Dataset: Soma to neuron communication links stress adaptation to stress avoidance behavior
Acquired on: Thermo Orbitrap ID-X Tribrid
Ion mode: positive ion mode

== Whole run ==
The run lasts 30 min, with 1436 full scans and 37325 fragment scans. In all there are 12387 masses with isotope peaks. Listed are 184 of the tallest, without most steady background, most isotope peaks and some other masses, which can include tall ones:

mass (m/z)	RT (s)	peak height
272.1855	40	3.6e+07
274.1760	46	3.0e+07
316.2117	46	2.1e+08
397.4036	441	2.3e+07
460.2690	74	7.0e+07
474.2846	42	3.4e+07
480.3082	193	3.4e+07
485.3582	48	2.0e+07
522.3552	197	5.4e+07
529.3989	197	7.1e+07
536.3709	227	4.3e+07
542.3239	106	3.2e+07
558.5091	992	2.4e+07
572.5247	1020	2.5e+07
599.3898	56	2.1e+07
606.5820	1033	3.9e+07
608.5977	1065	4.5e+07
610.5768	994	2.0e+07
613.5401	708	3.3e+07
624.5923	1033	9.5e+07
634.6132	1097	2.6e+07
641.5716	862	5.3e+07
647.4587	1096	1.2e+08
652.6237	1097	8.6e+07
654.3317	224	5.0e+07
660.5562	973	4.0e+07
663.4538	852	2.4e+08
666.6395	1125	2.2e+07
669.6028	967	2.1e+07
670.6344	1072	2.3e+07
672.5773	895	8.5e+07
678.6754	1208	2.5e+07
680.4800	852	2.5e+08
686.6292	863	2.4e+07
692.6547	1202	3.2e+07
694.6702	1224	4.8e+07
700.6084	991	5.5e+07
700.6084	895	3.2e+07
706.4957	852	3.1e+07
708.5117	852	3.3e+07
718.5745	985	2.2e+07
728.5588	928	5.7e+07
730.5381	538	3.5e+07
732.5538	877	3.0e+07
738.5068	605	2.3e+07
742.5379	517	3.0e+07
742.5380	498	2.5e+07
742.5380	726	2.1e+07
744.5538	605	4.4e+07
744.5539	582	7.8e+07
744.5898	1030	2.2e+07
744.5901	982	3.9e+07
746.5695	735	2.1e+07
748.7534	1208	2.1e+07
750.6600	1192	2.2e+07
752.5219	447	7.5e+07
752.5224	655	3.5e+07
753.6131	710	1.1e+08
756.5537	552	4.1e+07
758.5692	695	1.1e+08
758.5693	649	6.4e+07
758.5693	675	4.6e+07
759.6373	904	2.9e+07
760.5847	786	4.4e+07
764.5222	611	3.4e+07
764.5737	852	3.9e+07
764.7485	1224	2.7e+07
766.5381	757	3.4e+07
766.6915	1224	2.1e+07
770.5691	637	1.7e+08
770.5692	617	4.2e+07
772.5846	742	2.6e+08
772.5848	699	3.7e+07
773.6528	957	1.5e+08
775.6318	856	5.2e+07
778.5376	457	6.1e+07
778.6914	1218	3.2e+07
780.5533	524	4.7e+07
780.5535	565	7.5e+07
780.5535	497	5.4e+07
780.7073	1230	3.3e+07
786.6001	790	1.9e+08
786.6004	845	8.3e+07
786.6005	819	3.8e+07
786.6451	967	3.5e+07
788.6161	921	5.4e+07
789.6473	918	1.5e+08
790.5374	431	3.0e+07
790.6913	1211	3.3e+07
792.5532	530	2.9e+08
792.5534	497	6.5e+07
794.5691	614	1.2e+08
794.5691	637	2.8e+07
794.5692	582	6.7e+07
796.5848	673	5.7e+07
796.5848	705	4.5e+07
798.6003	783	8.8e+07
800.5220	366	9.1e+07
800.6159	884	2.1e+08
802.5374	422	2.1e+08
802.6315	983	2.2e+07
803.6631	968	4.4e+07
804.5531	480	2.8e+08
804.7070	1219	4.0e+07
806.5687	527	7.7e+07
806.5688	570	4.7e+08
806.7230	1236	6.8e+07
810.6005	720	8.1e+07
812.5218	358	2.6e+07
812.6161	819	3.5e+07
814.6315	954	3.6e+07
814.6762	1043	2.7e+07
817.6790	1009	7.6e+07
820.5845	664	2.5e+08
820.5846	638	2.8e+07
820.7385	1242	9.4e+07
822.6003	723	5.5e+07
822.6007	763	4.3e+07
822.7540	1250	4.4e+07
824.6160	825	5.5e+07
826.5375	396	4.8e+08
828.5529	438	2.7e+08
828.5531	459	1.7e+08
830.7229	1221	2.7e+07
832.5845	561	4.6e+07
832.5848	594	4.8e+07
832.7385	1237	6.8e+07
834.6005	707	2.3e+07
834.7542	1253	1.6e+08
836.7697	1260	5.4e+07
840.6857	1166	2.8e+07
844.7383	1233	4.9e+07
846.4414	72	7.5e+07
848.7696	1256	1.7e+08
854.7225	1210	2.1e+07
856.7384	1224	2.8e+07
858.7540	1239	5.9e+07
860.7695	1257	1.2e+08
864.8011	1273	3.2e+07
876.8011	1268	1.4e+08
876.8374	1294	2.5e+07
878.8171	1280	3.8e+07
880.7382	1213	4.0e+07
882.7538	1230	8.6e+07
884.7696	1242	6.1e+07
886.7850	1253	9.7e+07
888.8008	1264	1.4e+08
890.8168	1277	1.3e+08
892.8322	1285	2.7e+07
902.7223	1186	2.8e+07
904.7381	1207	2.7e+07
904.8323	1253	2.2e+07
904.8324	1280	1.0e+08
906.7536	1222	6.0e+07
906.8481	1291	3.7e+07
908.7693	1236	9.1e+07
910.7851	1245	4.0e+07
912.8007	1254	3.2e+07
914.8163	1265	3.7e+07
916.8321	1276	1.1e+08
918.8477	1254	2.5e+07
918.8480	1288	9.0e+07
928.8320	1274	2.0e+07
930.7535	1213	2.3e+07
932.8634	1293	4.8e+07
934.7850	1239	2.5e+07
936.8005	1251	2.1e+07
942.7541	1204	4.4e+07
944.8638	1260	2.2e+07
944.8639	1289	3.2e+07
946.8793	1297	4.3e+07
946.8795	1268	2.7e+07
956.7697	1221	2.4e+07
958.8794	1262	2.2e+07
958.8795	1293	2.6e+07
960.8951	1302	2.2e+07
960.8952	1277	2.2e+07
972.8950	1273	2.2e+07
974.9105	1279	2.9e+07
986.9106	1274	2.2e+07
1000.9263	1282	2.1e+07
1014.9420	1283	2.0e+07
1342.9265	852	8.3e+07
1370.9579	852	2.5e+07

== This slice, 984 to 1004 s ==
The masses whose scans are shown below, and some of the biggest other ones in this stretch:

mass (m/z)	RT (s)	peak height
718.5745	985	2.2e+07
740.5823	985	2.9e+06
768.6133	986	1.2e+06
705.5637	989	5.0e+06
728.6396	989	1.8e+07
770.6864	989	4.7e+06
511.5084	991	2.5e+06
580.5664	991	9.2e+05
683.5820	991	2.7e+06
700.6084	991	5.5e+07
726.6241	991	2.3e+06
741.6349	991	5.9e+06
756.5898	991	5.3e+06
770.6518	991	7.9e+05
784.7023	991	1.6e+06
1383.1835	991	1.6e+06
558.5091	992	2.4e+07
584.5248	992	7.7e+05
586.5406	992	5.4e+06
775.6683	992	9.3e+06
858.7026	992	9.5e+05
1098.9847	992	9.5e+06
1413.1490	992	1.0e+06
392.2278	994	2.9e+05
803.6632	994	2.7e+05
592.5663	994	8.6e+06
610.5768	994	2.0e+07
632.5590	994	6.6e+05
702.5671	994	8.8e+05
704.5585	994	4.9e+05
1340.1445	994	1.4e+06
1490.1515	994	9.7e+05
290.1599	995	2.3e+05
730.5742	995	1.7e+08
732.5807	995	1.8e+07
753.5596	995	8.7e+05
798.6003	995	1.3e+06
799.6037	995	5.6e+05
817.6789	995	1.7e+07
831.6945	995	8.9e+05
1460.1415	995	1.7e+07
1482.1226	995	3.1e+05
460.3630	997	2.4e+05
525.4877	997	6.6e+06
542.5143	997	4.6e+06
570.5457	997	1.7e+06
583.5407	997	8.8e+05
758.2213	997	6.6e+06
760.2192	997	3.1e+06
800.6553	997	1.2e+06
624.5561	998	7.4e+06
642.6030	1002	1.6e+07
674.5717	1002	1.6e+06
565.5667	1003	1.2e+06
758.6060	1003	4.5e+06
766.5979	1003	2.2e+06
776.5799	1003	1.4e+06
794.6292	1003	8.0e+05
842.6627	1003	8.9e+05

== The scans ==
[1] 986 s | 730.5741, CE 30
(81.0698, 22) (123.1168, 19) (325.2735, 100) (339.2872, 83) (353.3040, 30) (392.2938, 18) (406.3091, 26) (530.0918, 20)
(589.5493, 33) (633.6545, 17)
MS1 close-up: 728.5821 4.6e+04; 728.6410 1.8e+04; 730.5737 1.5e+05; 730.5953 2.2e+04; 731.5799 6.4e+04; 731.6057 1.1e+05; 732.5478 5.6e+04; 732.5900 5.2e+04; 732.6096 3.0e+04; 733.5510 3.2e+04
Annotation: Ion C41H81NO7P+, likely [M+H]+ of C41H80NO7P; structure open. Class: Glycerophospholipids.
Peak formulas, by exact mass:
  81.0698: C6H9+
  123.1168: C9H15+
  325.2735: C20H37O3+
  353.3040: C22H41O3+
  392.2938: C27H38NO+

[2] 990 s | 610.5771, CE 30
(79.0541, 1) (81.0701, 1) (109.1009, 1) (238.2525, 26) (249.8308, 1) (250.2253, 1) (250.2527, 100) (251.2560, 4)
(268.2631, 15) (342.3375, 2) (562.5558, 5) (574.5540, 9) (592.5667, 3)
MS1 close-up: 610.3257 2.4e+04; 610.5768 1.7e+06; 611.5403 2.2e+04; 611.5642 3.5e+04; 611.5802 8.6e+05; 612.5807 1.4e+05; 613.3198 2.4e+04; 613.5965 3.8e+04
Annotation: Lipid Cer 38:1;O3 (C38H75NO4, [M+H]+); chains and positions are not fixed.
Peak formulas, by exact mass:
  238.2525: C16H32N+
  250.2527: C17H32N+
  268.2631: C17H34NO+
  562.5558: C37H72NO2+ (loss of CH4O2)
  574.5540: C38H72NO2+ (loss of 2 H2O)

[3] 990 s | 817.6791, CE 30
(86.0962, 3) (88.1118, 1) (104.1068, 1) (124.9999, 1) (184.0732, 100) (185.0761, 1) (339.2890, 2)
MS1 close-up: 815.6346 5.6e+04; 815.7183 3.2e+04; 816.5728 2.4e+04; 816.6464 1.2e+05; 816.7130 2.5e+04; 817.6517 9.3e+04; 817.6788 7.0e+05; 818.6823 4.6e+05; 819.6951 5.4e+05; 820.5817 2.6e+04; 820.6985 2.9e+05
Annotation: Best ion formula, uncertain: C46H94N2O7P+. Another ion of the same compound would help confirm this.
Peak formulas, by exact mass:
  184.0732: C5H15NO4P+

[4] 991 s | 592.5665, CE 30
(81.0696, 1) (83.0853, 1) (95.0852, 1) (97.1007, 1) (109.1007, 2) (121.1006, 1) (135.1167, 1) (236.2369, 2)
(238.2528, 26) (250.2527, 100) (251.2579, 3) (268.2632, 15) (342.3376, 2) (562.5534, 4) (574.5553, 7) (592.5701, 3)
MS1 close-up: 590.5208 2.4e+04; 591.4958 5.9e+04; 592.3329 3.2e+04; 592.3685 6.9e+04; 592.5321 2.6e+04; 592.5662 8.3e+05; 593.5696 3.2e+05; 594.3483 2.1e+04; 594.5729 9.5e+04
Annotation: Elutes with scan 2, and together they fit one molecule, C38H75NO4, as [M+H]+ there and [M+H-H2O]+ here. Going by this scan only: A weak lead: Cer 38:2;O2, C38H73NO3, [M+H]+.
Peak formulas, by exact mass:
  238.2528: C16H32N+
  250.2527: C17H32N+
  268.2632: C17H34NO+
  562.5534: C37H72NO2+ (loss of CH2O)
  574.5553: C38H72NO2+ (loss of H2O)
  592.5701: C38H74NO3+ (precursor)

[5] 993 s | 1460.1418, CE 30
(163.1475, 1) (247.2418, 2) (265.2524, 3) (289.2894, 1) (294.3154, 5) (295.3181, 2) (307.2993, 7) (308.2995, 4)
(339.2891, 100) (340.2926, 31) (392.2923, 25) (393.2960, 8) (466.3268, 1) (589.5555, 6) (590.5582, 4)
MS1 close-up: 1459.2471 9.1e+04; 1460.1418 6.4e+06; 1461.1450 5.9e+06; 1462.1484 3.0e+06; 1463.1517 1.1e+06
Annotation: Likely the lipid PE O-36:2 (C41H80NO7P, [2M+H]+). Another ion of the same compound would help confirm this.
Peak formulas, by exact mass:
  294.3154: C20H40N+
  307.2993: C21H39O+
  339.2891: C21H39O3+
  392.2923: C20H43NO4P+

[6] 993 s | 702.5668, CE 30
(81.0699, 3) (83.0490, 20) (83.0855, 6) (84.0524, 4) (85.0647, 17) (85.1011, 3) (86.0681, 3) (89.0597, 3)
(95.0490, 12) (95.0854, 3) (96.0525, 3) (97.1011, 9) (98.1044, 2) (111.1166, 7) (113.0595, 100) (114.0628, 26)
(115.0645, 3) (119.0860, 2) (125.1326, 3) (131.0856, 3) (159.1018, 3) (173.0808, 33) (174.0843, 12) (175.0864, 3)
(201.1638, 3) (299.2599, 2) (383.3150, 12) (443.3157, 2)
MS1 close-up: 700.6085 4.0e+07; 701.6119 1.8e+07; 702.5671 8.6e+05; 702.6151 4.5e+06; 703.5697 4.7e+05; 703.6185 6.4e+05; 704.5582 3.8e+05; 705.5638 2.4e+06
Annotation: Tentative formulas, best first: C43H76NO6+, score 0.70. If right, neutral C43H72O6, [M+NH4]+. Under C43H76NO6+: assigned ions: 383.3150 C23H43O4+, 173.0808 C8H13O4+, 113.0595 C6H9O2+, 111.1166 C8H15+, 97.1011 C7H13+, 95.0490 C6H7O+, 85.0647 C5H9O+, 83.0855 C6H11+, 83.0490 C5H7O+. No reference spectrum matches. The spectrum may be mixed.

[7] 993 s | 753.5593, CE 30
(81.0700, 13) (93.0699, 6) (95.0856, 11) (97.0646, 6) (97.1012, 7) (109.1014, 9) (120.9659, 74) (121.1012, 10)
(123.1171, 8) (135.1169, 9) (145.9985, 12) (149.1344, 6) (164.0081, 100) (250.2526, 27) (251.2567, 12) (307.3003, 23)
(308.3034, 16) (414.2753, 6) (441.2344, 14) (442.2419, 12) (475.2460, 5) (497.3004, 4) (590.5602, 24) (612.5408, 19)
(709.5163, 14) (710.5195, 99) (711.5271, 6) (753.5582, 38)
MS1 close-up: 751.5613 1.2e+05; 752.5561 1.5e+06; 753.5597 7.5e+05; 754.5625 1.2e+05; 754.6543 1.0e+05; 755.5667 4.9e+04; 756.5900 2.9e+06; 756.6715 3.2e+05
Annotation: Losses from the precursor: C2H8NO4P to 612.5408. By mass alone: 135.1169 C10H15+, 121.1012 C9H13+, 109.1014 C8H13+, 97.1012 C7H13+, 97.0646 C6H9O+, 95.0856 C7H11+, 93.0699 C7H9+, 81.0700 C6H9+. Formula: undetermined. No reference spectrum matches.

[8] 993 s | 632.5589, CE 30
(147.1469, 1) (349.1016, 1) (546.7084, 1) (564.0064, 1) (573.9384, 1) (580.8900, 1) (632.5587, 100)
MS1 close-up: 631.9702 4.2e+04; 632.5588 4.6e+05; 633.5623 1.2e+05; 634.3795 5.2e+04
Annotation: Appears at about the same time as scan 2, and the two masses fit one molecule, C38H75NO4, as [M+H]+ there and [M+Na]+ here. So this ion is probably C38H75NNaO4+.

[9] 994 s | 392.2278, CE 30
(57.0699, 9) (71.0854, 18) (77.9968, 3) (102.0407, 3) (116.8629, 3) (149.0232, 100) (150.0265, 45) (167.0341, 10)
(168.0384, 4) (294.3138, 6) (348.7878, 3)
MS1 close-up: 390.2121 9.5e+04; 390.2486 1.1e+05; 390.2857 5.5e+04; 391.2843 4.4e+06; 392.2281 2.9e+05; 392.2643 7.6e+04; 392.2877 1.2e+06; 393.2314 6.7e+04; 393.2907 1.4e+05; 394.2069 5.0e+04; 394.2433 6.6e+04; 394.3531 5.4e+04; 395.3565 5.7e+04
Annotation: Best ion formula, uncertain: C18H34NO8+. The call may need more than this one scan. The spectrum may be mixed.
Peak formulas, by exact mass:
  57.0699: C4H9+
  71.0854: C5H11+
  149.0232: C8H5O3+
  167.0341: C8H7O4+

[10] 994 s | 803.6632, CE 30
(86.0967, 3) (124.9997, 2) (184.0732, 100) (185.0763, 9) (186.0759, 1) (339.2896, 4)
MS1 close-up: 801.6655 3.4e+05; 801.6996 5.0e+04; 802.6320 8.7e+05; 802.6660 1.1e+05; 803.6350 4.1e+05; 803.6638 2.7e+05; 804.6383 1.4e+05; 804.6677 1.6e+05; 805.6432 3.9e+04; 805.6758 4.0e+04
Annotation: Best ion formula, uncertain: C45H92N2O7P+. The spectrum may be mixed.
Peak formulas, by exact mass:
  184.0732: C5H15NO4P+

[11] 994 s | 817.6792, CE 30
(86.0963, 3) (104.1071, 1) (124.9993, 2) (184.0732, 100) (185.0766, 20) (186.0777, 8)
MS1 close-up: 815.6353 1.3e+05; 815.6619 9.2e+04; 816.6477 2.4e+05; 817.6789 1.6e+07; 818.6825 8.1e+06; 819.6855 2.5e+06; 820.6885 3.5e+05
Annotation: Best ion formula, uncertain: C46H94N2O7P+. Another ion of the same compound would help confirm this.
Peak formulas, by exact mass:
  184.0732: C5H15NO4P+

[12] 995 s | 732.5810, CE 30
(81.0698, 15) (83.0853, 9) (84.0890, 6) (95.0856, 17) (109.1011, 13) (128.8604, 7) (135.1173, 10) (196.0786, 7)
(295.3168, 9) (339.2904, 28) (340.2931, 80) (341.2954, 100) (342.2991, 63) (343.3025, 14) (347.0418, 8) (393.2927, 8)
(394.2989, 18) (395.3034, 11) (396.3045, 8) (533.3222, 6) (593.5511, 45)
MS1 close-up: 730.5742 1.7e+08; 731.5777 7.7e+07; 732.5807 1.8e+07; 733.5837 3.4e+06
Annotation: Best ion formula, uncertain: C41H81NO7P+. The selected precursor is its M+2 isotope peak.

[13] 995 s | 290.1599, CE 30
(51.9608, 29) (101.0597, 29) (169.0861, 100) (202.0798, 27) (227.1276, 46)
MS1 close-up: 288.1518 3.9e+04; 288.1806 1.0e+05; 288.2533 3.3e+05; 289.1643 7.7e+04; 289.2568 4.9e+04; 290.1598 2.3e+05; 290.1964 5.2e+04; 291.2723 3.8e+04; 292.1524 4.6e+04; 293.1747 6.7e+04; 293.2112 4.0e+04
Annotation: Best ion formula, uncertain: C13H24NO6+.
Peak formulas, by exact mass:
  101.0597: C5H9O2+ (loss of C8H15NO4)
  169.0861: C9H13O3+ (loss of C4H11NO3)
  227.1276: C12H19O4+ (loss of CH5NO2)

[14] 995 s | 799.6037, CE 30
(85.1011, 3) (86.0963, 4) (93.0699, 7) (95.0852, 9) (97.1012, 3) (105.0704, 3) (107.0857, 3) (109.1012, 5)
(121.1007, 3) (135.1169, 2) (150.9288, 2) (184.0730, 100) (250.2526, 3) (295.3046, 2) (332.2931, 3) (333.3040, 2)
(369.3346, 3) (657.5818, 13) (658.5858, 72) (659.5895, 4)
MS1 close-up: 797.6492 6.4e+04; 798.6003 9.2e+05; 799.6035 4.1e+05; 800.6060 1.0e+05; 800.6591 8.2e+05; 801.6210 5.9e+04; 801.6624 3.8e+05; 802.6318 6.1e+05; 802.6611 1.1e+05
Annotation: Composition C45H85NO8P+; not identified further. Class: Glycerophospholipids. The selected precursor is its M+1 isotope peak.

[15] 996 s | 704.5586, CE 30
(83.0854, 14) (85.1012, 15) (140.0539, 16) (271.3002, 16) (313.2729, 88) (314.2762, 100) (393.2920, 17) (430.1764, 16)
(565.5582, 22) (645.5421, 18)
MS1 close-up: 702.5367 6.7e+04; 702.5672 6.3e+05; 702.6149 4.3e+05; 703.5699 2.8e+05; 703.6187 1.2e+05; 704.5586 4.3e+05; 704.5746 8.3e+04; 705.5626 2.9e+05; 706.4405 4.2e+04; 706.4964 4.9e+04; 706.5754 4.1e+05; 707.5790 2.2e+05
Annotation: Best ion formula, uncertain: C39H79NO7P+.

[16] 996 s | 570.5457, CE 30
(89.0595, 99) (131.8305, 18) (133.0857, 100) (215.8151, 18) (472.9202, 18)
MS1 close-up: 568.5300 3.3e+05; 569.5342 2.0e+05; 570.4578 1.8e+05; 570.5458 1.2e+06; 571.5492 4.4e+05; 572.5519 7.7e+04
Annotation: Best ion formula, uncertain: C35H72NO4+.

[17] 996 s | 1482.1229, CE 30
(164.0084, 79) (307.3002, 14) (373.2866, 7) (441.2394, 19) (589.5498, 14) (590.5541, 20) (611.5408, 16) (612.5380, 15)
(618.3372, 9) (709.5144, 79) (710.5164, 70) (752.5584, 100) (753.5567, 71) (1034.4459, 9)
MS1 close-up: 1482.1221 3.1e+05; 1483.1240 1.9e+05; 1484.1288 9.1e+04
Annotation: Comes out with scan 5, and together they fit one molecule, C41H80NO7P, as [2M+H]+ there and [2M+Na]+ here. That would make the ion C82H160N2NaO14P2+.

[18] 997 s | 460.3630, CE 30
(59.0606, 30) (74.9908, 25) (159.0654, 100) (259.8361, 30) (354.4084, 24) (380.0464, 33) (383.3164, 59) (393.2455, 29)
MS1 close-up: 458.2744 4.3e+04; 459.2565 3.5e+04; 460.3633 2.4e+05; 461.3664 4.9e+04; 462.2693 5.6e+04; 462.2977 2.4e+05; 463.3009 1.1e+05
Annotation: Best ion formula, uncertain: C25H50NO6+.

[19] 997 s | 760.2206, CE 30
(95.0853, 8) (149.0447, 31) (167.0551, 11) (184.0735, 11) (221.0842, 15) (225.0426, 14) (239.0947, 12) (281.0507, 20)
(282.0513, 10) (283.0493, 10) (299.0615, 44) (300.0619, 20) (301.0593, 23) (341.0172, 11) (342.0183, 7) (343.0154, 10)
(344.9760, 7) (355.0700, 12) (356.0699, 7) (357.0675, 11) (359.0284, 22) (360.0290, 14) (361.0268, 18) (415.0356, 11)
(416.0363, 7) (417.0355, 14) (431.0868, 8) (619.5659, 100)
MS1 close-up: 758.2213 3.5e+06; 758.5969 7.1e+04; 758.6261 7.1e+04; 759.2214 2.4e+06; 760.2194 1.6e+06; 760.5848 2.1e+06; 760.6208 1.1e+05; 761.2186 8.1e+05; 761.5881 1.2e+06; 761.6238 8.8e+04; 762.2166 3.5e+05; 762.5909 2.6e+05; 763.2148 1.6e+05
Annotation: By mass alone: 95.0853 C7H11+. Formula: undetermined. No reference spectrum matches. The spectrum may be mixed.

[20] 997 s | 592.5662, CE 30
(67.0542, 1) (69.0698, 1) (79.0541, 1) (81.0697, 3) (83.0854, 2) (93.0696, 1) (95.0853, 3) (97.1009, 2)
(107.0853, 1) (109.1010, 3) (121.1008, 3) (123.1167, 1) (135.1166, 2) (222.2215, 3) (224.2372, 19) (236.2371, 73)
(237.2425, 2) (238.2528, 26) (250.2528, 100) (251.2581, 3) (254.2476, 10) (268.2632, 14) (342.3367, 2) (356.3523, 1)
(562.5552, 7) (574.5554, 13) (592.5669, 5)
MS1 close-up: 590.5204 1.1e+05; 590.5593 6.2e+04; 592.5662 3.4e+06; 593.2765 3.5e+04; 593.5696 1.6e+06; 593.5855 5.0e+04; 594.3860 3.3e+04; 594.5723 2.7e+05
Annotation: Appears at about the same time as scan 2, and the two masses fit one molecule, C38H75NO4, as [M+H]+ there and [M+H-H2O]+ here. Without that clue: A weak lead: Cer 38:2;O2, C38H73NO3, [M+H]+.
Peak formulas, by exact mass:
  224.2372: C15H30N+
  236.2371: C16H30N+
  238.2528: C16H32N+
  250.2528: C17H32N+
  254.2476: C16H32NO+
  268.2632: C17H34NO+
  562.5552: C37H72NO2+ (loss of CH2O)
  574.5554: C38H72NO2+ (loss of H2O)
  592.5669: C38H74NO3+ (precursor)

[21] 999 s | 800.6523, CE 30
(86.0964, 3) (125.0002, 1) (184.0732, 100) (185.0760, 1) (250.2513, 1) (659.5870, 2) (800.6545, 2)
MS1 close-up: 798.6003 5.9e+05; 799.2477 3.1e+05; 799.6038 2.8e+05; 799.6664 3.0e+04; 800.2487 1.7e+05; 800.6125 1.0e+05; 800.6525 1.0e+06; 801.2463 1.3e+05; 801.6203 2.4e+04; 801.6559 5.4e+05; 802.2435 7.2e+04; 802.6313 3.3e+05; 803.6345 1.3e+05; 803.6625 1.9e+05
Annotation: Lipid: PC O-38:2 (C46H90NO7P, [M+H]+).
Peak formulas, by exact mass:
  184.0732: C5H15NO4P+
  800.6545: C46H91NO7P+ (precursor)

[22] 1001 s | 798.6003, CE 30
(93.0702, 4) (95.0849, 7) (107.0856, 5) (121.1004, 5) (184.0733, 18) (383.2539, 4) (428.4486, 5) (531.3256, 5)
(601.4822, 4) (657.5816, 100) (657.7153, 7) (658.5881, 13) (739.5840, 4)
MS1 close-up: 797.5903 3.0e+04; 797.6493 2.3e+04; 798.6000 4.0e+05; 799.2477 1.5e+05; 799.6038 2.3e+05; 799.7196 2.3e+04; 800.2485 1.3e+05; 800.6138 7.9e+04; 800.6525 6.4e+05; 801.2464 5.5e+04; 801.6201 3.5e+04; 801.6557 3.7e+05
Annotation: Composition C45H85NO8P+; not identified further. Class: Glycerophospholipids.
Peak formulas, by exact mass:
  95.0849: C7H11+
  107.0856: C8H11+
  121.1004: C9H13+
  184.0733: C5H15NO4P+
  383.2539: C18H40O6P+
  601.4822: C38H65O5+
  657.5816: C43H77O4+ (loss of C2H8NO4P)
  658.5881: C39H81NO4P+ (loss of C6H4O4)

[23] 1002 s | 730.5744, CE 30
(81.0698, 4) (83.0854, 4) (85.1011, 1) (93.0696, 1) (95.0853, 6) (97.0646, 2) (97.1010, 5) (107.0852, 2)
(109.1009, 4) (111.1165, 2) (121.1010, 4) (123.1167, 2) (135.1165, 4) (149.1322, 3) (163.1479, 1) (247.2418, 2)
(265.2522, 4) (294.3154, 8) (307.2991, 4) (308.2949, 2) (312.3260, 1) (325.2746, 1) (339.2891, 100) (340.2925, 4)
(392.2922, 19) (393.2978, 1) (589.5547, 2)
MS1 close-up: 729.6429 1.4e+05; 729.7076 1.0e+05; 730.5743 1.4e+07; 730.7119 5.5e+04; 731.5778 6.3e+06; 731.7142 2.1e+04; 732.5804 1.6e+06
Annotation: Composition C41H81NO7P+; not identified further. Class: Glycerophospholipids.
Peak formulas, by exact mass:
  81.0698: C6H9+
  83.0854: C6H11+
  95.0853: C7H11+
  97.1010: C7H13+
  109.1009: C8H13+
  121.1010: C9H13+
  135.1165: C10H15+
  294.3154: C20H40N+
  307.2991: C21H39O+
  339.2891: C21H39O3+
  392.2922: C20H43NO4P+

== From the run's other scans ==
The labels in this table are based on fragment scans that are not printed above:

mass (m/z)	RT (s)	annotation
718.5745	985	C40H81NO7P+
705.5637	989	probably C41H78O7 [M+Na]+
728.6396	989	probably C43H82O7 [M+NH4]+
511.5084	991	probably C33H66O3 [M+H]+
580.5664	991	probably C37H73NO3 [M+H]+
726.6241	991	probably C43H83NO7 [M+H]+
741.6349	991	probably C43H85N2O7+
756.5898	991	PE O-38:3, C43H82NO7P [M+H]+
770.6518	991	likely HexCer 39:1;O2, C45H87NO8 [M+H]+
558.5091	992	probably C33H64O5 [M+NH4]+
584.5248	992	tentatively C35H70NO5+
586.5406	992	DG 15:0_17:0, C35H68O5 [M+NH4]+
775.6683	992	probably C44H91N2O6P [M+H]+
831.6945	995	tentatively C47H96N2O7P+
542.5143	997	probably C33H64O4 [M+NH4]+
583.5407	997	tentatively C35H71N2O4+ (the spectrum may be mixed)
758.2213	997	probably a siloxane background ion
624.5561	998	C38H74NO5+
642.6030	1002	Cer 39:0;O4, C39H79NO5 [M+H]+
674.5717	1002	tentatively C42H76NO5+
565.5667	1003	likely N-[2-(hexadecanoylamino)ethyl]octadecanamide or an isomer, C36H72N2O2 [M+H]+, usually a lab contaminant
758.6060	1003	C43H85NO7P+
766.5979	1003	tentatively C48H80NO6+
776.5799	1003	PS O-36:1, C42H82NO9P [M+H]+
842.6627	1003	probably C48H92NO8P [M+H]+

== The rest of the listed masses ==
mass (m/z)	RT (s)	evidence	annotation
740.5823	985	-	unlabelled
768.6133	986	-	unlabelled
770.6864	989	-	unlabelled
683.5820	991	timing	probably [M+H]+ of the molecule that gives 705.5637 (C41H78O7)
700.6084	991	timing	probably [M+NH4]+ of the molecule that gives 705.5637 (C41H78O7)
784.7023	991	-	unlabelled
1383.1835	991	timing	probably [2M+NH4]+ of the molecule that gives 705.5637 (C41H78O7)
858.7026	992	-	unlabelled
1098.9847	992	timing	probably [2M+NH4]+ of the molecule that gives 558.5091 (C33H64O5)
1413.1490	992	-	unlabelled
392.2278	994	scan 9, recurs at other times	tentatively C18H34NO8+ (the spectrum may be mixed) (perhaps background, or a peak's tail)
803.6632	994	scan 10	tentatively C45H92N2O7P+ (the spectrum may be mixed)
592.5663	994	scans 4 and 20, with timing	tentatively Cer 38:2;O2, C38H73NO3 [M+H]+, though it may just be [M+H-H2O]+ of the molecule that gives 610.5768 (Cer 38:1;O3)
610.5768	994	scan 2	Cer 38:1;O3, C38H75NO4 [M+H]+
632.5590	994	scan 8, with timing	probably [M+Na]+ of the molecule that gives 610.5768 (Cer 38:1;O3)
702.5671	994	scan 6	unlabelled
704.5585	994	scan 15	tentatively C39H79NO7P+
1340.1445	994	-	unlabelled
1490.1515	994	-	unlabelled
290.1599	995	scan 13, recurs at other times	tentatively C13H24NO6+ (perhaps background, or a peak's tail)
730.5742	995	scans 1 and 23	probably C41H80NO7P [M+H]+
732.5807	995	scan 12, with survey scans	probably an isotope peak of 730.5742
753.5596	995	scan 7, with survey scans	probably an isotope peak of 752.5560
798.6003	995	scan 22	C45H85NO8P+
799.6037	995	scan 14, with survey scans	probably an isotope peak of 798.6003
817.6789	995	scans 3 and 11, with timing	probably [M+NH4]+ of the molecule that gives 800.6553 (PC O-38:2)
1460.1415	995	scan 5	likely PE O-36:2, C41H80NO7P [2M+H]+
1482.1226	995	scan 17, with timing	probably [2M+Na]+ of the molecule that gives 1460.1415 (likely PE O-36:2)
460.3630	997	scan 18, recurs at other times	tentatively C25H50NO6+ (perhaps background, or a peak's tail)
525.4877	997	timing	probably [M+H]+ of the molecule that gives 542.5143 (C33H64O4)
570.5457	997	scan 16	tentatively C35H72NO4+
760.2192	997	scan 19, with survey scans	probably an isotope peak of 758.2213
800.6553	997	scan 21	PC O-38:2, C46H90NO7P [M+H]+
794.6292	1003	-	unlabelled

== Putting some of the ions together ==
- At 989 s, 4 masses probably come from one molecule, C41H78O7: 705.5637 [M+Na]+, 683.5820 [M+H]+, 700.6084 [M+NH4]+ and 1383.1835 [2M+NH4]+.
- At 992 s, 2 masses probably come from one molecule, C33H64O5: 558.5091 [M+NH4]+ and 1098.9847 [2M+NH4]+.
- At 994 s, 2 masses probably come from one molecule, Cer 38:1;O3 (C38H75NO4): 610.5768 [M+H]+ and 632.5590 [M+Na]+.
- At 995 s, 2 masses probably come from one molecule, likely PE O-36:2 (C41H80NO7P): 1460.1415 [2M+H]+ and 1482.1226 [2M+Na]+.
- At 997 s, 2 masses probably come from one molecule, PC O-38:2 (C46H90NO7P): 800.6553 [M+H]+ and 817.6789 [M+NH4]+.
- At 997 s, 2 masses probably come from one molecule, C33H64O4: 542.5143 [M+NH4]+ and 525.4877 [M+H]+.